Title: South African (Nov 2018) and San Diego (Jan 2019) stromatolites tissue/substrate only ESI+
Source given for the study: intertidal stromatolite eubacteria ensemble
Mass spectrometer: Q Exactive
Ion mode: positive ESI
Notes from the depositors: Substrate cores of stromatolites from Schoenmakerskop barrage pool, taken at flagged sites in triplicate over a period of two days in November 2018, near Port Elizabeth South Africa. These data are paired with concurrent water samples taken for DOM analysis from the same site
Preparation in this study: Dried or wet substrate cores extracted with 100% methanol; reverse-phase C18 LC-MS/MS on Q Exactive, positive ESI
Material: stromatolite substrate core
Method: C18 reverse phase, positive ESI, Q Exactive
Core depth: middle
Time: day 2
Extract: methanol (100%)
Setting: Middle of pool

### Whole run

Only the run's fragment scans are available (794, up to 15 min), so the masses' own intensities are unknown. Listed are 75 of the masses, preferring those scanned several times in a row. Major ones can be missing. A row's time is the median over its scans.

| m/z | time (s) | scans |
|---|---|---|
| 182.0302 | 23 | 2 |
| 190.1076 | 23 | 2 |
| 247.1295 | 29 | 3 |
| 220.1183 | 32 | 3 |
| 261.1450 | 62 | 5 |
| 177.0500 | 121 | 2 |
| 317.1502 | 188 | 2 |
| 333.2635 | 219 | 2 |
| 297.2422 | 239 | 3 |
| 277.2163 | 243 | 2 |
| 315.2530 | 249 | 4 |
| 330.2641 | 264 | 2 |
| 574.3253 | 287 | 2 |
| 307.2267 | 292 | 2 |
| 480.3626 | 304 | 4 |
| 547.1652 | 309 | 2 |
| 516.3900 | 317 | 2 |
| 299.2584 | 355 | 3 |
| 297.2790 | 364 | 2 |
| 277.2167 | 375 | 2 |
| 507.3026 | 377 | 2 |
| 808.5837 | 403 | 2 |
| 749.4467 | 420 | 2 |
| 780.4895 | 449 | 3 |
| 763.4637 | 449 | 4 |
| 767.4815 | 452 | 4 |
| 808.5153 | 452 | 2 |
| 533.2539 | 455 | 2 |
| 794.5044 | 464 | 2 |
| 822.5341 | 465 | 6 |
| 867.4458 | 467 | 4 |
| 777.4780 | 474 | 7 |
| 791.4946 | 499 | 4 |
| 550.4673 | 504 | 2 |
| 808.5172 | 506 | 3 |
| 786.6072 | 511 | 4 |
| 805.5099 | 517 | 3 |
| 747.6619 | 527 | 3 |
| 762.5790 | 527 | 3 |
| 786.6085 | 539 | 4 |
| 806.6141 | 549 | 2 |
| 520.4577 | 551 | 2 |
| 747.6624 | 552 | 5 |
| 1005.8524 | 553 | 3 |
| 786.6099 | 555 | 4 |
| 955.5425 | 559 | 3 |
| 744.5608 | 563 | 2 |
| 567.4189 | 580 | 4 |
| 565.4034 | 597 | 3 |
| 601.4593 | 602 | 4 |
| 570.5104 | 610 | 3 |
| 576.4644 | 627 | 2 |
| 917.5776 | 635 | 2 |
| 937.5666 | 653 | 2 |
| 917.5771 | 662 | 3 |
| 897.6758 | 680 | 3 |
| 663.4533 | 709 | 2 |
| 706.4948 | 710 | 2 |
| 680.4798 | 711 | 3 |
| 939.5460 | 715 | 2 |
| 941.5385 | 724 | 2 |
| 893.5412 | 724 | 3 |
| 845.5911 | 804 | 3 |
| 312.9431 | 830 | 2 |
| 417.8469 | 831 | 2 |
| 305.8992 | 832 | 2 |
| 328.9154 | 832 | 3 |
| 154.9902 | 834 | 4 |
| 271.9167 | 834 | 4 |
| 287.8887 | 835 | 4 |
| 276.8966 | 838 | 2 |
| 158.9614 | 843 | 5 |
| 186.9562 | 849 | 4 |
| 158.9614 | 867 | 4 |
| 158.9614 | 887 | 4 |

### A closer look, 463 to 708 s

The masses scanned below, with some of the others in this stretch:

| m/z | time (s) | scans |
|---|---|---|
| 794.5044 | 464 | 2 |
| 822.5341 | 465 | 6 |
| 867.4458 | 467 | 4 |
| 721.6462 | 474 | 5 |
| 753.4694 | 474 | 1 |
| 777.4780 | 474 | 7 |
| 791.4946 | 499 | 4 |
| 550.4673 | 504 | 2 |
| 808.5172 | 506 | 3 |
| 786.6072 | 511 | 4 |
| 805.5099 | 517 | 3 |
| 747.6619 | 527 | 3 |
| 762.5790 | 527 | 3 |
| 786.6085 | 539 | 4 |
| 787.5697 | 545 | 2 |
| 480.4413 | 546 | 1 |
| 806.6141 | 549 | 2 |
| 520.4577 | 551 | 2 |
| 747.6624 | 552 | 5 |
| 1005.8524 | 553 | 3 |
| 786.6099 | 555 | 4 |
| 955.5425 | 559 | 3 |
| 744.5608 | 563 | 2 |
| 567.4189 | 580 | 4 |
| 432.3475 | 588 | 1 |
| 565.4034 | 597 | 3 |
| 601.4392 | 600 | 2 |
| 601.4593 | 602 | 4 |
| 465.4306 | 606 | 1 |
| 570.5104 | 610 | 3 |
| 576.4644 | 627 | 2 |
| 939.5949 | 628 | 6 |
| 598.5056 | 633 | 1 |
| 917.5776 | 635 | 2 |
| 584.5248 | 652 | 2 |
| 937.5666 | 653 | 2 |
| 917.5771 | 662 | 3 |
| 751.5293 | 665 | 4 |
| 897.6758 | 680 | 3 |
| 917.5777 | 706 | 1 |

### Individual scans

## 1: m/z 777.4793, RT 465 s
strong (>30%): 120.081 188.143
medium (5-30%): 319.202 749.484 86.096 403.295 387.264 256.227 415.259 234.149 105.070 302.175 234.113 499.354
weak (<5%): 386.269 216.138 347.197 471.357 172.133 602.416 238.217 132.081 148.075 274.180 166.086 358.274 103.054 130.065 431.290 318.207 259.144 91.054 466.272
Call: Likely formula C44H64N4O8 ([M+H]+, ion C44H65N4O8+).
Assigned peaks:
  m/z 86.096 C5H12N+
  m/z 105.070 C8H9+
  m/z 120.081 C8H10N+
  m/z 188.143 C13H18N+
  m/z 216.138 C14H18NO+
  m/z 234.113 C13H16NO3+
  m/z 234.149 C14H20NO2+
  m/z 256.227 C15H30NO2+
  m/z 302.175 C18H24NO3+
  m/z 319.202 C18H27N2O3+
  m/z 347.197 C19H27N2O4+
  m/z 386.269 C24H36NO3+
  m/z 387.264 C23H35N2O3+
  m/z 403.295 C24H39N2O3+
  m/z 415.259 C24H35N2O4+
  m/z 499.354 C30H47N2O4+
  m/z 749.484 C43H65N4O7+ loss of CO

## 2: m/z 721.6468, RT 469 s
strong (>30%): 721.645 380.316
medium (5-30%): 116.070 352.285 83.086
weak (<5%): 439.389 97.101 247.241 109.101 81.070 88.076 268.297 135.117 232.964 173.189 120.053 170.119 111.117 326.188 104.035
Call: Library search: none. Formula candidates: C44H85N2O5+ 0.37. Low-mass fragments fit 116.070 C5H10NO2+, 109.101 C8H13+, 97.101 C7H13+, 88.076 C4H10NO+, 83.086 C6H11+, 81.070 C6H9+.

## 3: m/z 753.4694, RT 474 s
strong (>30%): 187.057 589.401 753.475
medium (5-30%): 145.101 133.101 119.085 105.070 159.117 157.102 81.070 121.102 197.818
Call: Likely formula C46H66O7 ([M+Na]+, ion C46H66NaO7+). Likely class: Prenol lipids.
Assigned peaks:
  m/z 81.070 C6H9+
  m/z 105.070 C8H9+
  m/z 119.085 C9H11+
  m/z 121.102 C9H13+
  m/z 133.101 C10H13+
  m/z 145.101 C11H13+
  m/z 157.102 C12H13+
  m/z 159.117 C12H15+
  m/z 187.057 C6H12NaO5+
  m/z 589.401 C40H54NaO2+
  m/z 753.475 precursor
Chance of each structure for C46H66O7 [M+Na]+:
  Myxoxanthophyll, CC(C=CC=C(C)C=CC=C(C)C=CC(OC1OC(C)C(O)C(O)C1O)C(C)(C)O)=CC=CC=C(C)C=CC=C(C)C=CC1=C(C)CC(O)CC1(C)C 15%
  something else 85%

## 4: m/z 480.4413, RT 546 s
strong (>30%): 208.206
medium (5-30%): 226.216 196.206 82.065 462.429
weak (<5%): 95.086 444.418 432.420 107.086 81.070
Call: Tentatively the lipid Cer 30:2;O2 (C30H57NO3, [M+H]+).
Assigned peaks:
  m/z 82.065 C5H8N+
  m/z 196.206 C13H26N+
  m/z 208.206 C14H26N+
  m/z 226.216 C14H28NO+
  m/z 462.429 C30H56NO2+ loss of H2O

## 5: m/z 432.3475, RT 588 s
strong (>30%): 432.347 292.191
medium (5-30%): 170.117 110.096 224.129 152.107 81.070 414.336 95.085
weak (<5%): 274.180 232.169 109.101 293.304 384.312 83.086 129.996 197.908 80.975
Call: Composition C27H46NO3+; not identified further.
Assigned peaks:
  m/z 81.070 C6H9+
  m/z 83.086 C6H11+
  m/z 95.085 C7H11+
  m/z 109.101 C8H13+
  m/z 110.096 C7H12N+
  m/z 152.107 C9H14NO+
  m/z 170.117 C9H16NO2+
  m/z 224.129 C12H18NO3+
  m/z 232.169 C15H22NO+
  m/z 274.180 C17H24NO2+
  m/z 292.191 C17H26NO3+
  m/z 414.336 C27H44NO2+ loss of H2O
  m/z 432.347 precursor
Chance of each structure for C27H45NO3 [M+H]+:
  Peimine, CC1CCC2N(C1)CC1C3CC4C(CC(O)C5CC(O)CCC54C)C3CCC1C2(C)O 6%
  decyl 4-(decanoylamino)benzoate, CCCCCCCCCCOC(=O)c1ccc(NC(=O)CCCCCCCCC)cc1 4%
  CC1CCC2C(C)C3CCC4(O)C(CC5C4CC(O)C4CC(O)CCC45C)C3CN2C1 3%
  CC(C)CCCC(C)C1CCC2C3CC(=NO)C4=CC(O)C(O)CC4(C)C3CCC12C 3%
  something else 84%

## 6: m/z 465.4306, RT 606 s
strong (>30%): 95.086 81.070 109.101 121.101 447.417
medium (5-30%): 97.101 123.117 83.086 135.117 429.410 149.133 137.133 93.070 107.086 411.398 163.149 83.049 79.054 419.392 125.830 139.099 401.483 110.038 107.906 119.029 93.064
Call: Composition C30H57O3+; not identified further.
Assigned peaks:
  m/z 79.054 C6H7+
  m/z 81.070 C6H9+
  m/z 83.049 C5H7O+
  m/z 83.086 C6H11+
  m/z 93.070 C7H9+
  m/z 95.086 C7H11+
  m/z 97.101 C7H13+
  m/z 107.086 C8H11+
  m/z 109.101 C8H13+
  m/z 121.101 C9H13+
  m/z 123.117 C9H15+
  m/z 135.117 C10H15+
  m/z 137.133 C10H17+
  m/z 149.133 C11H17+
  m/z 163.149 C12H19+
  m/z 411.398 C30H51+ loss of 3 H2O
  m/z 429.410 C30H53O+ loss of 2 H2O

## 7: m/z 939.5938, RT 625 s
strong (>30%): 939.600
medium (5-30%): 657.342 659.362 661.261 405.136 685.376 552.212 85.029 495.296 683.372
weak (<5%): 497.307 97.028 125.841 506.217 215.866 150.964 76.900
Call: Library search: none. No formula scored well. Low-mass fragments fit 97.028 C5H5O2+, 85.029 C4H5O2+.

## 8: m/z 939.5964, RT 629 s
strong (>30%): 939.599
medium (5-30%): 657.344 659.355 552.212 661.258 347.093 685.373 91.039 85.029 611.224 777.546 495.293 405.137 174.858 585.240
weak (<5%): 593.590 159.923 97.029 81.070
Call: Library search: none. No formula scored well. Neutral losses: C6H10O5 to 777.546. Low-mass fragments fit 97.029 C5H5O2+, 91.039 C3H7O3+, 85.029 C4H5O2+, 81.070 C6H9+.

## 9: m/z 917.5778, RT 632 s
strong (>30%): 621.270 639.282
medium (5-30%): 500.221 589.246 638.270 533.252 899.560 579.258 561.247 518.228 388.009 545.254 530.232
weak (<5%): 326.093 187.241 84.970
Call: Ion formula probably C56H77N4O7+.
Assigned peaks:
  m/z 326.093 C20H12N3O2+
  m/z 518.228 C29H32N3O6+
  m/z 530.232 C35H32NO4+
  m/z 579.258 C34H35N4O5+
  m/z 589.246 C35H33N4O5+
  m/z 621.270 C36H37N4O6+
  m/z 639.282 C36H39N4O7+

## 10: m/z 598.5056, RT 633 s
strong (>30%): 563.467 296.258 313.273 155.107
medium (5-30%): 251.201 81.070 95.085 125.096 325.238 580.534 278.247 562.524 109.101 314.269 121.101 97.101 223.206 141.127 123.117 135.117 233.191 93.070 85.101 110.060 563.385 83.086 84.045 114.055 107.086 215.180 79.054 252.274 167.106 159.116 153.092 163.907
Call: Composition C35H68NO6+; not identified further. Likely class: Glycerolipids.
Assigned peaks:
  m/z 79.054 C6H7+
  m/z 81.070 C6H9+
  m/z 83.086 C6H11+
  m/z 85.101 C6H13+
  m/z 93.070 C7H9+
  m/z 95.085 C7H11+
  m/z 97.101 C7H13+
  m/z 107.086 C8H11+
  m/z 109.101 C8H13+
  m/z 121.101 C9H13+
  m/z 123.117 C9H15+
  m/z 125.096 C8H13O+
  m/z 135.117 C10H15+
  m/z 141.127 C9H17O+
  m/z 155.107 C9H15O2+
  m/z 159.116 C12H15+
  m/z 167.106 C10H15O2+
  m/z 215.180 C16H23+
  m/z 223.206 C15H27O+
  m/z 251.201 C16H27O2+
  m/z 278.247 C18H32NO+
  m/z 296.258 C18H34NO2+
  m/z 313.273 C19H37O3+
  m/z 314.269 C18H36NO3+
  m/z 325.238 C19H33O4+
  m/z 563.467 C35H63O5+ loss of H2O + NH3

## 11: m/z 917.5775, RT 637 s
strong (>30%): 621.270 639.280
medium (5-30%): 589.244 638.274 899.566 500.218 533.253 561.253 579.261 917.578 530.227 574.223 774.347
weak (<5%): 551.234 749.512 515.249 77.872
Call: Ion formula probably C56H77N4O7+.
Assigned peaks:
  m/z 500.218 C29H30N3O5+
  m/z 515.249 C26H35N4O7+
  m/z 530.227 C30H32N3O6+
  m/z 561.253 C36H35NO5+•
  m/z 574.223 C36H32NO6+
  m/z 579.261 C34H35N4O5+
  m/z 589.244 C35H33N4O5+
  m/z 621.270 C36H37N4O6+
  m/z 638.274 C36H38N4O7+•
  m/z 639.280 C36H39N4O7+
  m/z 899.566 C56H75N4O6+ loss of H2O
  m/z 917.578 precursor

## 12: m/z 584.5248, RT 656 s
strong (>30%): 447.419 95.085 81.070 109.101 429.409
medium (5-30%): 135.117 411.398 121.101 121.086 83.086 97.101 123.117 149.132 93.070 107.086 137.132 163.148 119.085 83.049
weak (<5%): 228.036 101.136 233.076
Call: Likely formula C35H66O5 ([M+NH4]+, ion C35H70NO5+).
Assigned peaks:
  m/z 81.070 C6H9+
  m/z 83.049 C5H7O+
  m/z 83.086 C6H11+
  m/z 93.070 C7H9+
  m/z 95.085 C7H11+
  m/z 97.101 C7H13+
  m/z 107.086 C8H11+
  m/z 109.101 C8H13+
  m/z 119.085 C9H11+
  m/z 121.086 C5H13O3+
  m/z 121.101 C9H13+
  m/z 123.117 C9H15+
  m/z 135.117 C10H15+
  m/z 137.132 C10H17+
  m/z 149.132 C11H17+
  m/z 163.148 C12H19+

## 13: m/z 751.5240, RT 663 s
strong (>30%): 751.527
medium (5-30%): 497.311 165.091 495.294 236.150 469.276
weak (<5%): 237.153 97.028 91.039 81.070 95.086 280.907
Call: Ion formula probably C41H77NaO8P+.

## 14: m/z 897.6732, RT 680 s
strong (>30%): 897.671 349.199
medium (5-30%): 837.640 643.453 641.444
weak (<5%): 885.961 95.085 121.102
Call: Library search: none. No formula scored well. Low-mass fragments fit 121.102 C9H13+, 95.085 C7H11+.

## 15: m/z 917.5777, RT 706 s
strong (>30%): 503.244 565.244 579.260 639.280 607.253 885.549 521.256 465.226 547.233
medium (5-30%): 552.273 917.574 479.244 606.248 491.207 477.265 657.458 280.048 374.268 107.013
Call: Ion formula probably C56H77N4O7+.
Assigned peaks:
  m/z 374.268 C23H36NO3+
  m/z 547.233 C33H31N4O4+
  m/z 565.244 C33H33N4O5+
  m/z 579.260 C34H35N4O5+
  m/z 606.248 C37H36NO7+
  m/z 607.253 C35H35N4O6+
  m/z 639.280 C36H39N4O7+
  m/z 657.458 C37H61N4O6+
  m/z 885.549 C55H73N4O6+ loss of CH4O
  m/z 917.574 precursor
Chance of each structure for C56H76N4O7 [M+H]+:
  C=Cc1c(C)c2cc3nc(c4c5nc(cc6[nH]c(cc1[nH]2)c(C)c6CC)C(C)=C5C(=O)OC4(OC)C(=O)OC)C(CCC(=O)OCC=C(C)CCCC(C)CCCC(C)CCCC(C)C)C3C 27%
  C=Cc1c2[nH]c(c1C)C=C1N=C(C(=C(O)C(=O)OC)C3=NC(=CC4=NC(=C2)C(C)=C4CC)C(C)=C3C(=O)OC)C(CCC(=O)OCC=C(C)CCCC(C)CCCC(C)CCCC(C)C)C1C 4%
  something else 69%

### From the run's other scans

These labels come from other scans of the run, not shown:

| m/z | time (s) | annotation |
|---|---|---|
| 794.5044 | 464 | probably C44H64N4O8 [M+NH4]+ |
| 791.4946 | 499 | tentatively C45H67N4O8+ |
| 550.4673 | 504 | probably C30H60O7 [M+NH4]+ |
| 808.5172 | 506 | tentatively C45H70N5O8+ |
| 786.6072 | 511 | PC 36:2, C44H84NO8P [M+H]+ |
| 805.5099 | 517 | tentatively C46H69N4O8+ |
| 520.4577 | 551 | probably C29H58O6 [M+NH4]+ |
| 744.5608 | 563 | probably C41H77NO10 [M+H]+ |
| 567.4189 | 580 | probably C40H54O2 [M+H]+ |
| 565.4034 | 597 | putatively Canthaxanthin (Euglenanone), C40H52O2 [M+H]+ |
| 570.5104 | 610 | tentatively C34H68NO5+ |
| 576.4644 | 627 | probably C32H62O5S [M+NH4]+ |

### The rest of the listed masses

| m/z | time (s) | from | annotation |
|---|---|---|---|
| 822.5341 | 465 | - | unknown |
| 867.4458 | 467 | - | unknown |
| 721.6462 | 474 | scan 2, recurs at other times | unknown (perhaps background, or a peak's tail) |
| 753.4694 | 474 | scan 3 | probably C46H66O7 [M+Na]+ |
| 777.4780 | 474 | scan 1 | probably C44H64N4O8 [M+H]+ |
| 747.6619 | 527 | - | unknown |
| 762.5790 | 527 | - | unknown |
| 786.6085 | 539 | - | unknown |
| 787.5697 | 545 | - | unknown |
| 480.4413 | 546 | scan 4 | tentatively Cer 30:2;O2, C30H57NO3 [M+H]+ |
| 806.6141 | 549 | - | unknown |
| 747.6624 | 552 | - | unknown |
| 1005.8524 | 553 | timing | probably [2M+H]+ of the molecule that gives 520.4577 (C29H58O6) |
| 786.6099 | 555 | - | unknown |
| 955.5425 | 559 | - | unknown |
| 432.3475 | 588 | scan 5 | C27H46NO3+ |
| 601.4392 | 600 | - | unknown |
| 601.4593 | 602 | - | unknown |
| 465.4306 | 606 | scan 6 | C30H57O3+ |
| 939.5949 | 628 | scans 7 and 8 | unknown |
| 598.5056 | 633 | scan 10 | C35H68NO6+ |
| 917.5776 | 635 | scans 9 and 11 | tentatively C56H77N4O7+ |
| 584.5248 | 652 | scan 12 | probably C35H66O5 [M+NH4]+ |
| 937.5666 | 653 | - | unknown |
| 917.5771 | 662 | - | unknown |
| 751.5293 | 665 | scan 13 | tentatively C41H77NaO8P+ |
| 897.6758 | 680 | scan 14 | unknown |
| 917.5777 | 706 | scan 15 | tentatively C56H77N4O7+ |

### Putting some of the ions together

- At 551 s, 2 masses probably come from one molecule, C29H58O6: 520.4577 [M+NH4]+ and 1005.8524 [2M+H]+.